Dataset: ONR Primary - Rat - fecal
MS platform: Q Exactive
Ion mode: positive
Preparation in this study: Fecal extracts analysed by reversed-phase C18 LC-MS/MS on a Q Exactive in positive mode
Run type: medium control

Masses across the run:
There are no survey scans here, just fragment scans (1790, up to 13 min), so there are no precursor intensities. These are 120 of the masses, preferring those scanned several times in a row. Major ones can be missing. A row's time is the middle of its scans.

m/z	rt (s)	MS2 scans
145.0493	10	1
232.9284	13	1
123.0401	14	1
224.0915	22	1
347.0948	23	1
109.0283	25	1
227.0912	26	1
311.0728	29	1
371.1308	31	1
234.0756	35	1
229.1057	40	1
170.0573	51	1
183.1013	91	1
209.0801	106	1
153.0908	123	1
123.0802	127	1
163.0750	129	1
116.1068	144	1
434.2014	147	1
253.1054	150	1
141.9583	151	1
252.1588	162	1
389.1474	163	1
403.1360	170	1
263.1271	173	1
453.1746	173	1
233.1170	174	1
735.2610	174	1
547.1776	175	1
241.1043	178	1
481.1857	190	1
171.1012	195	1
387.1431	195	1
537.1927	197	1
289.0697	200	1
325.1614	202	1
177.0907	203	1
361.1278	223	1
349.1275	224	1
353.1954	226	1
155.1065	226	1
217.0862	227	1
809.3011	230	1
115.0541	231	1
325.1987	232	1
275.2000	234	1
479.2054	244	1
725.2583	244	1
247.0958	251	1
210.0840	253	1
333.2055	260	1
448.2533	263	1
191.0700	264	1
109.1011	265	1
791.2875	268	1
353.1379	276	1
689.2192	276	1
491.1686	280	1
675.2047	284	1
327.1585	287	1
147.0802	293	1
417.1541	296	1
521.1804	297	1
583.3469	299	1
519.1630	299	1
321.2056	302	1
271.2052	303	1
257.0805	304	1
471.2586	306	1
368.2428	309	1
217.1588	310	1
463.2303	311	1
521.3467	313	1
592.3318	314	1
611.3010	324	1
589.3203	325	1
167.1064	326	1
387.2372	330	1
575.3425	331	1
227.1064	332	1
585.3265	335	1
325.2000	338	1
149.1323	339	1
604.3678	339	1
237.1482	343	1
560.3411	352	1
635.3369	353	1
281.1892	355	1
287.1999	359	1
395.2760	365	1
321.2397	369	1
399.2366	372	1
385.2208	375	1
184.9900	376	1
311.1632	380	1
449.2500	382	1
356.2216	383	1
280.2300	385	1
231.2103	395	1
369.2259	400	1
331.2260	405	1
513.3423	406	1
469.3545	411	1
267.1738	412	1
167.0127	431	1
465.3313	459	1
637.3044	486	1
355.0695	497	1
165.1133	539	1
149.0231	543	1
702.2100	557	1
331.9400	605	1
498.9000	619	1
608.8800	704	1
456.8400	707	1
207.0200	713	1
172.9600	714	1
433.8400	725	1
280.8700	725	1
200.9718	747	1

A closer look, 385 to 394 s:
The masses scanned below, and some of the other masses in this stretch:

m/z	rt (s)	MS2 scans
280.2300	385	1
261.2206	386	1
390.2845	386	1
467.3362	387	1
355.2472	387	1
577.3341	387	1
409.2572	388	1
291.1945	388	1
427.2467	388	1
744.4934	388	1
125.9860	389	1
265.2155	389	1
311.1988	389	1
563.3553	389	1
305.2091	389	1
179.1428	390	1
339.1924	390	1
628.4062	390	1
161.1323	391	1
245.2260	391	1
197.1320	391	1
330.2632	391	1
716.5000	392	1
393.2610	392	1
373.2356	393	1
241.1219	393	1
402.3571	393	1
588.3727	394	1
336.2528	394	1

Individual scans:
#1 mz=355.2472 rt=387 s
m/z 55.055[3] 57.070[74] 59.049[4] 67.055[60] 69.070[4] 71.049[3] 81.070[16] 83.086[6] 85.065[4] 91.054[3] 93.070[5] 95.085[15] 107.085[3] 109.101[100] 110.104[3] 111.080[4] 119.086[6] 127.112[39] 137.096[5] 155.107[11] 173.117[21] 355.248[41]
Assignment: Ion formula probably C20H35O5+. Confidence 0.51.
Annotated peaks: 57.070 C4H9+; 59.049 C3H7O+; 67.055 C5H7+; 69.070 C5H9+; 81.070 C6H9+; 83.086 C6H11+; 93.070 C7H9+; 95.085 C7H11+; 109.101 C8H13+; 119.086 C9H11+; 127.112 C8H15O+; 137.096 C9H13O+; 155.107 C9H15O2+; 173.117 C9H17O3+; 355.248 C20H35O5+ precursor

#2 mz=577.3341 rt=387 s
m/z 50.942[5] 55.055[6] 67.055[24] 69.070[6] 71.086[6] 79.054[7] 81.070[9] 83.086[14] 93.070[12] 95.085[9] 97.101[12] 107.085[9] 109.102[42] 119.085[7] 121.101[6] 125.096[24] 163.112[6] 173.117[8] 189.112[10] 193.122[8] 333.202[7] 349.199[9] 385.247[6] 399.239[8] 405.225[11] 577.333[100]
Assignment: Ion formula probably C30H50NaO9+. This scan alone may not settle the call. Confidence 0.71.
Annotated peaks: 55.055 C4H7+; 67.055 C5H7+; 69.070 C5H9+; 71.086 C5H11+; 79.054 C6H7+; 81.070 C6H9+; 83.086 C6H11+; 93.070 C7H9+; 95.085 C7H11+; 97.101 C7H13+; 107.085 C8H11+; 109.102 C8H13+; 119.085 C9H11+; 121.101 C9H13+; 125.096 C8H13O+; 163.112 C11H15O+; 173.117 C9H17O3+; 189.112 C9H17O4+; 193.122 C12H17O2+; 349.199 C18H30NaO5+; 399.239 C21H35O7+; 405.225 C21H34NaO6+; 577.333 C30H50NaO9+ precursor

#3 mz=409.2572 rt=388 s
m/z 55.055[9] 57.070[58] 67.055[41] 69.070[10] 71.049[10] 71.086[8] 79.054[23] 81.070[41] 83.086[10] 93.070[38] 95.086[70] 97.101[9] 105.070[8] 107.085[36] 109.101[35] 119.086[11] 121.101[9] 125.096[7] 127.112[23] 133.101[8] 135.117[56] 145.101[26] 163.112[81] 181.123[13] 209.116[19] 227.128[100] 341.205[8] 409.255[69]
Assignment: Ranked ion formulas (unconfirmed): C23H37O6+, score 0.82. Assuming C23H37O6+: peaks explained: 227.128 C12H19O4+, 181.123 C11H17O2+, 163.112 C11H15O+, 145.101 C11H13+, 135.117 C10H15+, 133.101 C10H13+, 127.112 C8H15O+, 125.096 C8H13O+, 121.101 C9H13+, 119.086 C9H11+, 109.101 C8H13+, 107.085 C8H11+, 105.070 C8H9+, 97.101 C7H13+, 95.086 C7H11+, 93.070 C7H9+, 83.086 C6H11+, 81.070 C6H9+, 79.054 C6H7+, 71.086 C5H11+, 71.049 C4H7O+, 69.070 C5H9+, 67.055 C5H7+, 57.070 C4H9+, 55.055 C4H7+.

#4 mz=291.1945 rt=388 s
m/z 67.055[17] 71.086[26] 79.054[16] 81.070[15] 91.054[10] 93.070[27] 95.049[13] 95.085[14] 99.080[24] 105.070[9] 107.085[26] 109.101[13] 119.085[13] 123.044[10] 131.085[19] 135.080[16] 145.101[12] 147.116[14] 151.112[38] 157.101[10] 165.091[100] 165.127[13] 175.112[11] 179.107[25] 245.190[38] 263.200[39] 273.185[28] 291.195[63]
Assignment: The ion is C18H27O3+. Confidence 1.00.
Annotated peaks: 67.055 C5H7+; 71.086 C5H11+; 79.054 C6H7+; 81.070 C6H9+; 91.054 C7H7+; 93.070 C7H9+; 95.049 C6H7O+; 95.085 C7H11+; 99.080 C6H11O+; 105.070 C8H9+; 107.085 C8H11+; 109.101 C8H13+; 119.085 C9H11+; 123.044 C7H7O2+; 131.085 C10H11+; 135.080 C9H11O+; 145.101 C11H13+; 147.116 C11H15+; 151.112 C10H15O+; 157.101 C12H13+; 165.091 C10H13O2+; 165.127 C11H17O+; 175.112 C12H15O+; 179.107 C11H15O2+; 245.190 C17H25O+ loss of CH2O2; 263.200 C17H27O2+ loss of CO; 273.185 C18H25O2+ loss of H2O; 291.195 C18H27O3+ precursor

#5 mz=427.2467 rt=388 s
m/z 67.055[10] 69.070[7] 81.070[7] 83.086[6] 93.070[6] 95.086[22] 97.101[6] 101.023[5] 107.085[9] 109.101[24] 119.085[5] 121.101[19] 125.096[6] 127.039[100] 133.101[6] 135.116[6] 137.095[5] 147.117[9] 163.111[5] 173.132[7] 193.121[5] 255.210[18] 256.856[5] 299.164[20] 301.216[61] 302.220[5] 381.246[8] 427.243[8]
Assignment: Ion formula probably C26H35O5+. Confidence 0.55.
Annotated peaks: 67.055 C5H7+; 69.070 C5H9+; 81.070 C6H9+; 83.086 C6H11+; 93.070 C7H9+; 95.086 C7H11+; 97.101 C7H13+; 101.023 C4H5O3+; 107.085 C8H11+; 109.101 C8H13+; 119.085 C9H11+; 121.101 C9H13+; 125.096 C8H13O+; 127.039 C6H7O3+; 133.101 C10H13+; 135.116 C10H15+; 137.095 C9H13O+; 147.117 C11H15+; 163.111 C11H15O+; 173.132 C13H17+; 255.210 C19H27+; 299.164 C19H23O3+; 301.216 C20H29O2+; 427.243 C26H35O5+ precursor

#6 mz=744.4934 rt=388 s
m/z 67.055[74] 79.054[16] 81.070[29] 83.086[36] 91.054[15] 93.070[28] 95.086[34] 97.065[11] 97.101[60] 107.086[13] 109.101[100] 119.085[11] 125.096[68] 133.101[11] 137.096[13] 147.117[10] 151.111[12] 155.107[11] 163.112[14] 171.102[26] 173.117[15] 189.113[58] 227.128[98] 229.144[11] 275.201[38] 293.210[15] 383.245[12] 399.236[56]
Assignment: By mass alone: 173.117 C9H17O3+, 171.102 C9H15O3+, 163.112 C11H15O+, 155.107 C9H15O2+, 147.117 C11H15+, 137.096 C9H13O+, 133.101 C10H13+, 125.096 C8H13O+, 119.085 C9H11+, 109.101 C8H13+, 107.086 C8H11+, 97.101 C7H13+, 97.065 C6H9O+, 95.086 C7H11+, 93.070 C7H9+, 91.054 C7H7+, 83.086 C6H11+, 81.070 C6H9+, 79.054 C6H7+, 67.055 C5H7+. Ranked ion formulas (unconfirmed): C43H71NO7P+, score 0.27.

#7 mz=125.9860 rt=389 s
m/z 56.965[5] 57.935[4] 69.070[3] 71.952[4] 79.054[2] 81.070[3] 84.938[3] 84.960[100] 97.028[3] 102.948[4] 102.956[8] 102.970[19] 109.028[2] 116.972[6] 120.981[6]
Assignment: Reads as inorganic or metal-containing ion. Confidence 0.80.

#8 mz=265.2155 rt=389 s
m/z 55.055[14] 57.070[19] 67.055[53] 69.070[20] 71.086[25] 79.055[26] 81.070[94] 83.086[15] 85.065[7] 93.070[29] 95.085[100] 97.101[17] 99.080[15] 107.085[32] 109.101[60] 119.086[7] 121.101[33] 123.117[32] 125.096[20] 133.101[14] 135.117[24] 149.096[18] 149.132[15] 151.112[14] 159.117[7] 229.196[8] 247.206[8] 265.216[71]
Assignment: The ion is C17H29O2+. Confidence 1.00. Likely class: Fatty Acyls.
Annotated peaks: 55.055 C4H7+; 57.070 C4H9+; 67.055 C5H7+; 69.070 C5H9+; 71.086 C5H11+; 79.055 C6H7+; 81.070 C6H9+; 83.086 C6H11+; 85.065 C5H9O+; 93.070 C7H9+; 95.085 C7H11+; 97.101 C7H13+; 99.080 C6H11O+; 107.085 C8H11+; 109.101 C8H13+; 119.086 C9H11+; 121.101 C9H13+; 123.117 C9H15+; 125.096 C8H13O+; 133.101 C10H13+; 135.117 C10H15+; 149.096 C10H13O+; 149.132 C11H17+; 151.112 C10H15O+; 229.196 C17H25+ loss of 2 H2O; 247.206 C17H27O+ loss of H2O; 265.216 C17H29O2+ precursor

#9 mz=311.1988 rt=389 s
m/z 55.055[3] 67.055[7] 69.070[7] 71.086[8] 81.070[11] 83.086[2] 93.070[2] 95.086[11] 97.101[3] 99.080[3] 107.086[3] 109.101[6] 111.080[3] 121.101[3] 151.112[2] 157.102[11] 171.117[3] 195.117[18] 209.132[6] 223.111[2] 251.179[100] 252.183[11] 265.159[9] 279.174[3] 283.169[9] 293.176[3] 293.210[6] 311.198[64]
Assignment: Neutral losses: C2H4O2 to 251.179. By mass alone: 157.102 C12H13+, 109.101 C8H13+, 95.086 C7H11+, 81.070 C6H9+, 71.086 C5H11+, 69.070 C5H9+, 67.055 C5H7+. Ranked ion formulas (unconfirmed): C21H27O2+, score 0.33.

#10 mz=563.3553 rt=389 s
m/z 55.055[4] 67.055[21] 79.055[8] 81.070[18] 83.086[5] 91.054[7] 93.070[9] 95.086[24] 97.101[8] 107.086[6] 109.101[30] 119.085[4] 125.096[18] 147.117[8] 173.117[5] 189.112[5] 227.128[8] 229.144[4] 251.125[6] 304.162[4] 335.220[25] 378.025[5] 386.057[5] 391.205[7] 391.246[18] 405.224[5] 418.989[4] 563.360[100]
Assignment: By mass alone: 173.117 C9H17O3+, 147.117 C11H15+, 125.096 C8H13O+, 119.085 C9H11+, 109.101 C8H13+, 107.086 C8H11+, 97.101 C7H13+, 95.086 C7H11+, 93.070 C7H9+, 91.054 C7H7+, 83.086 C6H11+, 81.070 C6H9+, 79.055 C6H7+, 67.055 C5H7+, 55.055 C4H7+. Often a marker: 91.054 (benzyl or tropylium); isomers are possible. Ranked ion formulas (unconfirmed): C30H52NaO8+, score 0.13.

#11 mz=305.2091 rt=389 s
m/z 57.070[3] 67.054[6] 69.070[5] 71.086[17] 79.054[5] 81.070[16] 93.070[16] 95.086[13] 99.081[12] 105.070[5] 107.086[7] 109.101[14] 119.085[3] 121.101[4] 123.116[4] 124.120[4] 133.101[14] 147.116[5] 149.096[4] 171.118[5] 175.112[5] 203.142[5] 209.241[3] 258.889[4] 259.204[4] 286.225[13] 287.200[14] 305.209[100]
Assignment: Neutral losses: H2O to 287.200, CH2O2 to 259.204. By mass alone: 149.096 C10H13O+, 147.116 C11H15+, 123.116 C9H15+, 121.101 C9H13+, 119.085 C9H11+, 109.101 C8H13+, 107.086 C8H11+, 105.070 C8H9+, 99.081 C6H11O+, 95.086 C7H11+, 93.070 C7H9+, 81.070 C6H9+, 79.054 C6H7+, 71.086 C5H11+, 69.070 C5H9+, 67.054 C5H7+, 57.070 C4H9+.

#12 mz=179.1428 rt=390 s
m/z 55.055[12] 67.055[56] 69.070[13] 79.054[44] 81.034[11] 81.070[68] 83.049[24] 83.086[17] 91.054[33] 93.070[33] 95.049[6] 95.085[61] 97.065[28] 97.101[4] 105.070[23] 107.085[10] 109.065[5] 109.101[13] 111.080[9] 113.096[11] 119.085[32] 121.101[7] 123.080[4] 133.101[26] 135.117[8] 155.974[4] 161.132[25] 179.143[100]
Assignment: The ion is C12H19O+. Confidence 0.99.
Annotated peaks: 55.055 C4H7+; 67.055 C5H7+; 69.070 C5H9+; 79.054 C6H7+; 81.034 C5H5O+ loss of C7H14; 81.070 C6H9+ loss of C6H10O; 83.049 C5H7O+ loss of C7H12; 83.086 C6H11+ loss of C6H8O; 91.054 C7H7+ loss of C5H12O; 93.070 C7H9+ loss of C5H10O; 95.049 C6H7O+ loss of C6H12; 95.085 C7H11+ loss of C5H8O; 97.065 C6H9O+ loss of C6H10; 97.101 C7H13+ loss of C5H6O; 105.070 C8H9+ loss of C4H10O; 107.085 C8H11+ loss of C4H8O; 109.065 C7H9O+ loss of C5H10; 109.101 C8H13+ loss of C4H6O; 111.080 C7H11O+ loss of C5H8; 113.096 C7H13O+ loss of C5H6; 119.085 C9H11+ loss of C3H8O; 121.101 C9H13+ loss of C3H6O; 123.080 C8H11O+ loss of C4H8; 133.101 C10H13+ loss of C2H6O; 135.117 C10H15+ loss of C2H4O; 161.132 C12H17+ loss of H2O; 179.143 C12H19O+ precursor

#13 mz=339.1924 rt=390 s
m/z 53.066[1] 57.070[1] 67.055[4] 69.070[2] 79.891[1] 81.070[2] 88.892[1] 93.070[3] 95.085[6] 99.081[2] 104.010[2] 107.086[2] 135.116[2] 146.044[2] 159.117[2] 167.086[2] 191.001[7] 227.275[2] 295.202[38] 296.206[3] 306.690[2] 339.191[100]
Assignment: Ion C20H28NaO3+, likely [M+Na]+ of C20H28O3; structure open. Confidence 0.82.
Annotated peaks: 67.055 C5H7+; 69.070 C5H9+; 81.070 C6H9+; 93.070 C7H9+; 95.085 C7H11+; 99.081 C6H11O+; 107.086 C8H11+; 135.116 C10H15+; 159.117 C12H15+; 167.086 C13H11+; 295.202 C19H28NaO+ loss of CO2; 339.191 C20H28NaO3+ precursor
Chance of each structure for C20H28O3 [M+Na]+: Pisiferic acid, CC(C)c1cc2c(cc1O)C1(C(=O)O)CCCC(C)(C)C1CC2: 0.29; other: 0.71

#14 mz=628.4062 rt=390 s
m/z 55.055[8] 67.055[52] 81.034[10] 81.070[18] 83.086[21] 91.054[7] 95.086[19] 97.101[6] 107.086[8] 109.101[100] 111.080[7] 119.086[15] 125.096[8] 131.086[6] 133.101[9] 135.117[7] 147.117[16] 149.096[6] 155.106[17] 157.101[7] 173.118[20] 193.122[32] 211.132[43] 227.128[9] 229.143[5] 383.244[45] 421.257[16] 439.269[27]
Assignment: By mass alone: 173.118 C9H17O3+, 157.101 C12H13+, 155.106 C9H15O2+, 149.096 C10H13O+, 147.117 C11H15+, 135.117 C10H15+, 133.101 C10H13+, 131.086 C10H11+, 125.096 C8H13O+, 119.086 C9H11+, 111.080 C7H11O+, 109.101 C8H13+, 107.086 C8H11+, 97.101 C7H13+, 95.086 C7H11+, 91.054 C7H7+, 83.086 C6H11+, 81.070 C6H9+, 81.034 C5H5O+, 67.055 C5H7+. Ranked ion formulas (unconfirmed): C33H58NO10+, score 0.17.

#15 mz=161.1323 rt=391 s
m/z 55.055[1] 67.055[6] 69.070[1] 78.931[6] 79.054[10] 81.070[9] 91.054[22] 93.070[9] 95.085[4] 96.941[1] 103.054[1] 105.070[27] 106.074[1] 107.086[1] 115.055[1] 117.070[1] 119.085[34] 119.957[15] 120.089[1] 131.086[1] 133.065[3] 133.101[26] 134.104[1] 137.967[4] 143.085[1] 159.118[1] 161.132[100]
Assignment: The ion is C12H17+. Confidence 0.99.
Annotated peaks: 67.055 C5H7+ loss of C7H10; 79.054 C6H7+ loss of C6H10; 81.070 C6H9+ loss of C6H8; 91.054 C7H7+ loss of C5H10; 93.070 C7H9+ loss of C5H8; 95.085 C7H11+ loss of C5H6; 105.070 C8H9+ loss of C4H8; 119.085 C9H11+ loss of C3H6; 133.101 C10H13+ loss of C2H4; 161.132 C12H17+ precursor

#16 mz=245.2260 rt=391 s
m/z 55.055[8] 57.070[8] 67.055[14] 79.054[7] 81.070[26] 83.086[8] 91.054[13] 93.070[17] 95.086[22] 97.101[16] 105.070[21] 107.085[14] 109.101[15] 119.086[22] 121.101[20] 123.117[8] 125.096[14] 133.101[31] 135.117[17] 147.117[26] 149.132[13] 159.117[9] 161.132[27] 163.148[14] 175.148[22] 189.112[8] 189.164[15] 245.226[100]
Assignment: The ion is C18H29+. Confidence 1.00.
Annotated peaks: 55.055 C4H7+; 57.070 C4H9+; 67.055 C5H7+; 79.054 C6H7+; 81.070 C6H9+; 83.086 C6H11+; 91.054 C7H7+; 93.070 C7H9+; 95.086 C7H11+; 97.101 C7H13+; 105.070 C8H9+; 107.085 C8H11+; 109.101 C8H13+; 119.086 C9H11+; 121.101 C9H13+; 123.117 C9H15+; 133.101 C10H13+; 135.117 C10H15+; 147.117 C11H15+ loss of C7H14; 149.132 C11H17+ loss of C7H12; 159.117 C12H15+ loss of C6H14; 161.132 C12H17+ loss of C6H12; 163.148 C12H19+ loss of C6H10; 175.148 C13H19+ loss of C5H10; 189.164 C14H21+ loss of C4H8; 245.226 C18H29+ precursor

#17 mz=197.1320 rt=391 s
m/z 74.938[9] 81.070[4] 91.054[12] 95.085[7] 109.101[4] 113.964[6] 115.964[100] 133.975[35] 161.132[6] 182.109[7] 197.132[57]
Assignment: Ion formula probably C15H17+. Possibly formed in the source. Much of the strong signal is not assigned to this ion.

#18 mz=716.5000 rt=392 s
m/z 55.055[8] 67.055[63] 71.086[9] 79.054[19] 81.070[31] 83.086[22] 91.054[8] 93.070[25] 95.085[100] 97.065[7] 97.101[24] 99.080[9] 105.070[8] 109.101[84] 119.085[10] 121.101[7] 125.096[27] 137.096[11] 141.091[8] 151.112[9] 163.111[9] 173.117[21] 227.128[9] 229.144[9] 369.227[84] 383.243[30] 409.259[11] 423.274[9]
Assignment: Ranked ion formulas (unconfirmed): C42H71NO6P+, score 0.62. Assuming C42H71NO6P+: fragment formulas: 173.117 C9H17O3+, 163.111 C11H15O+, 151.112 C10H15O+, 141.091 C8H13O2+, 137.096 C9H13O+, 125.096 C8H13O+, 121.101 C9H13+, 119.085 C9H11+, 109.101 C8H13+, 105.070 C8H9+, 99.080 C6H11O+, 97.101 C7H13+, 97.065 C6H9O+, 95.085 C7H11+, 93.070 C7H9+, 91.054 C7H7+, 83.086 C6H11+, 81.070 C6H9+, 79.054 C6H7+, 71.086 C5H11+, 67.055 C5H7+, 55.055 C4H7+.

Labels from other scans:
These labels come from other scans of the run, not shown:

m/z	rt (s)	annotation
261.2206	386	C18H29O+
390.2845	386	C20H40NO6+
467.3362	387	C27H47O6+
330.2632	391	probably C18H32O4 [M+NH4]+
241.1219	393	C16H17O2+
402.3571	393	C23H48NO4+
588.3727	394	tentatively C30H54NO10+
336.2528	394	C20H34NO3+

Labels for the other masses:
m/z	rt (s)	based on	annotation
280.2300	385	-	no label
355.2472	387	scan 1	tentatively C20H35O5+
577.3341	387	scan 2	tentatively C30H50NaO9+
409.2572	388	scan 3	no label
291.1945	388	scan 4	C18H27O3+
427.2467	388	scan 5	tentatively C26H35O5+
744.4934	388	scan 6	no label
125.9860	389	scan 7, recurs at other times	probably an inorganic or metal-containing ion (perhaps background, or a peak's tail)
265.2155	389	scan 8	C17H29O2+
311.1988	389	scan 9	no label
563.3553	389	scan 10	no label
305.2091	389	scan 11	no label
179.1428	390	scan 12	C12H19O+
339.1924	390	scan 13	probably C20H28O3 [M+Na]+
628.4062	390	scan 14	no label
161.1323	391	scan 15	C12H17+
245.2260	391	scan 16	C18H29+
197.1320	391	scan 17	tentatively C15H17+ (the spectrum may be mixed)
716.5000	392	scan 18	no label
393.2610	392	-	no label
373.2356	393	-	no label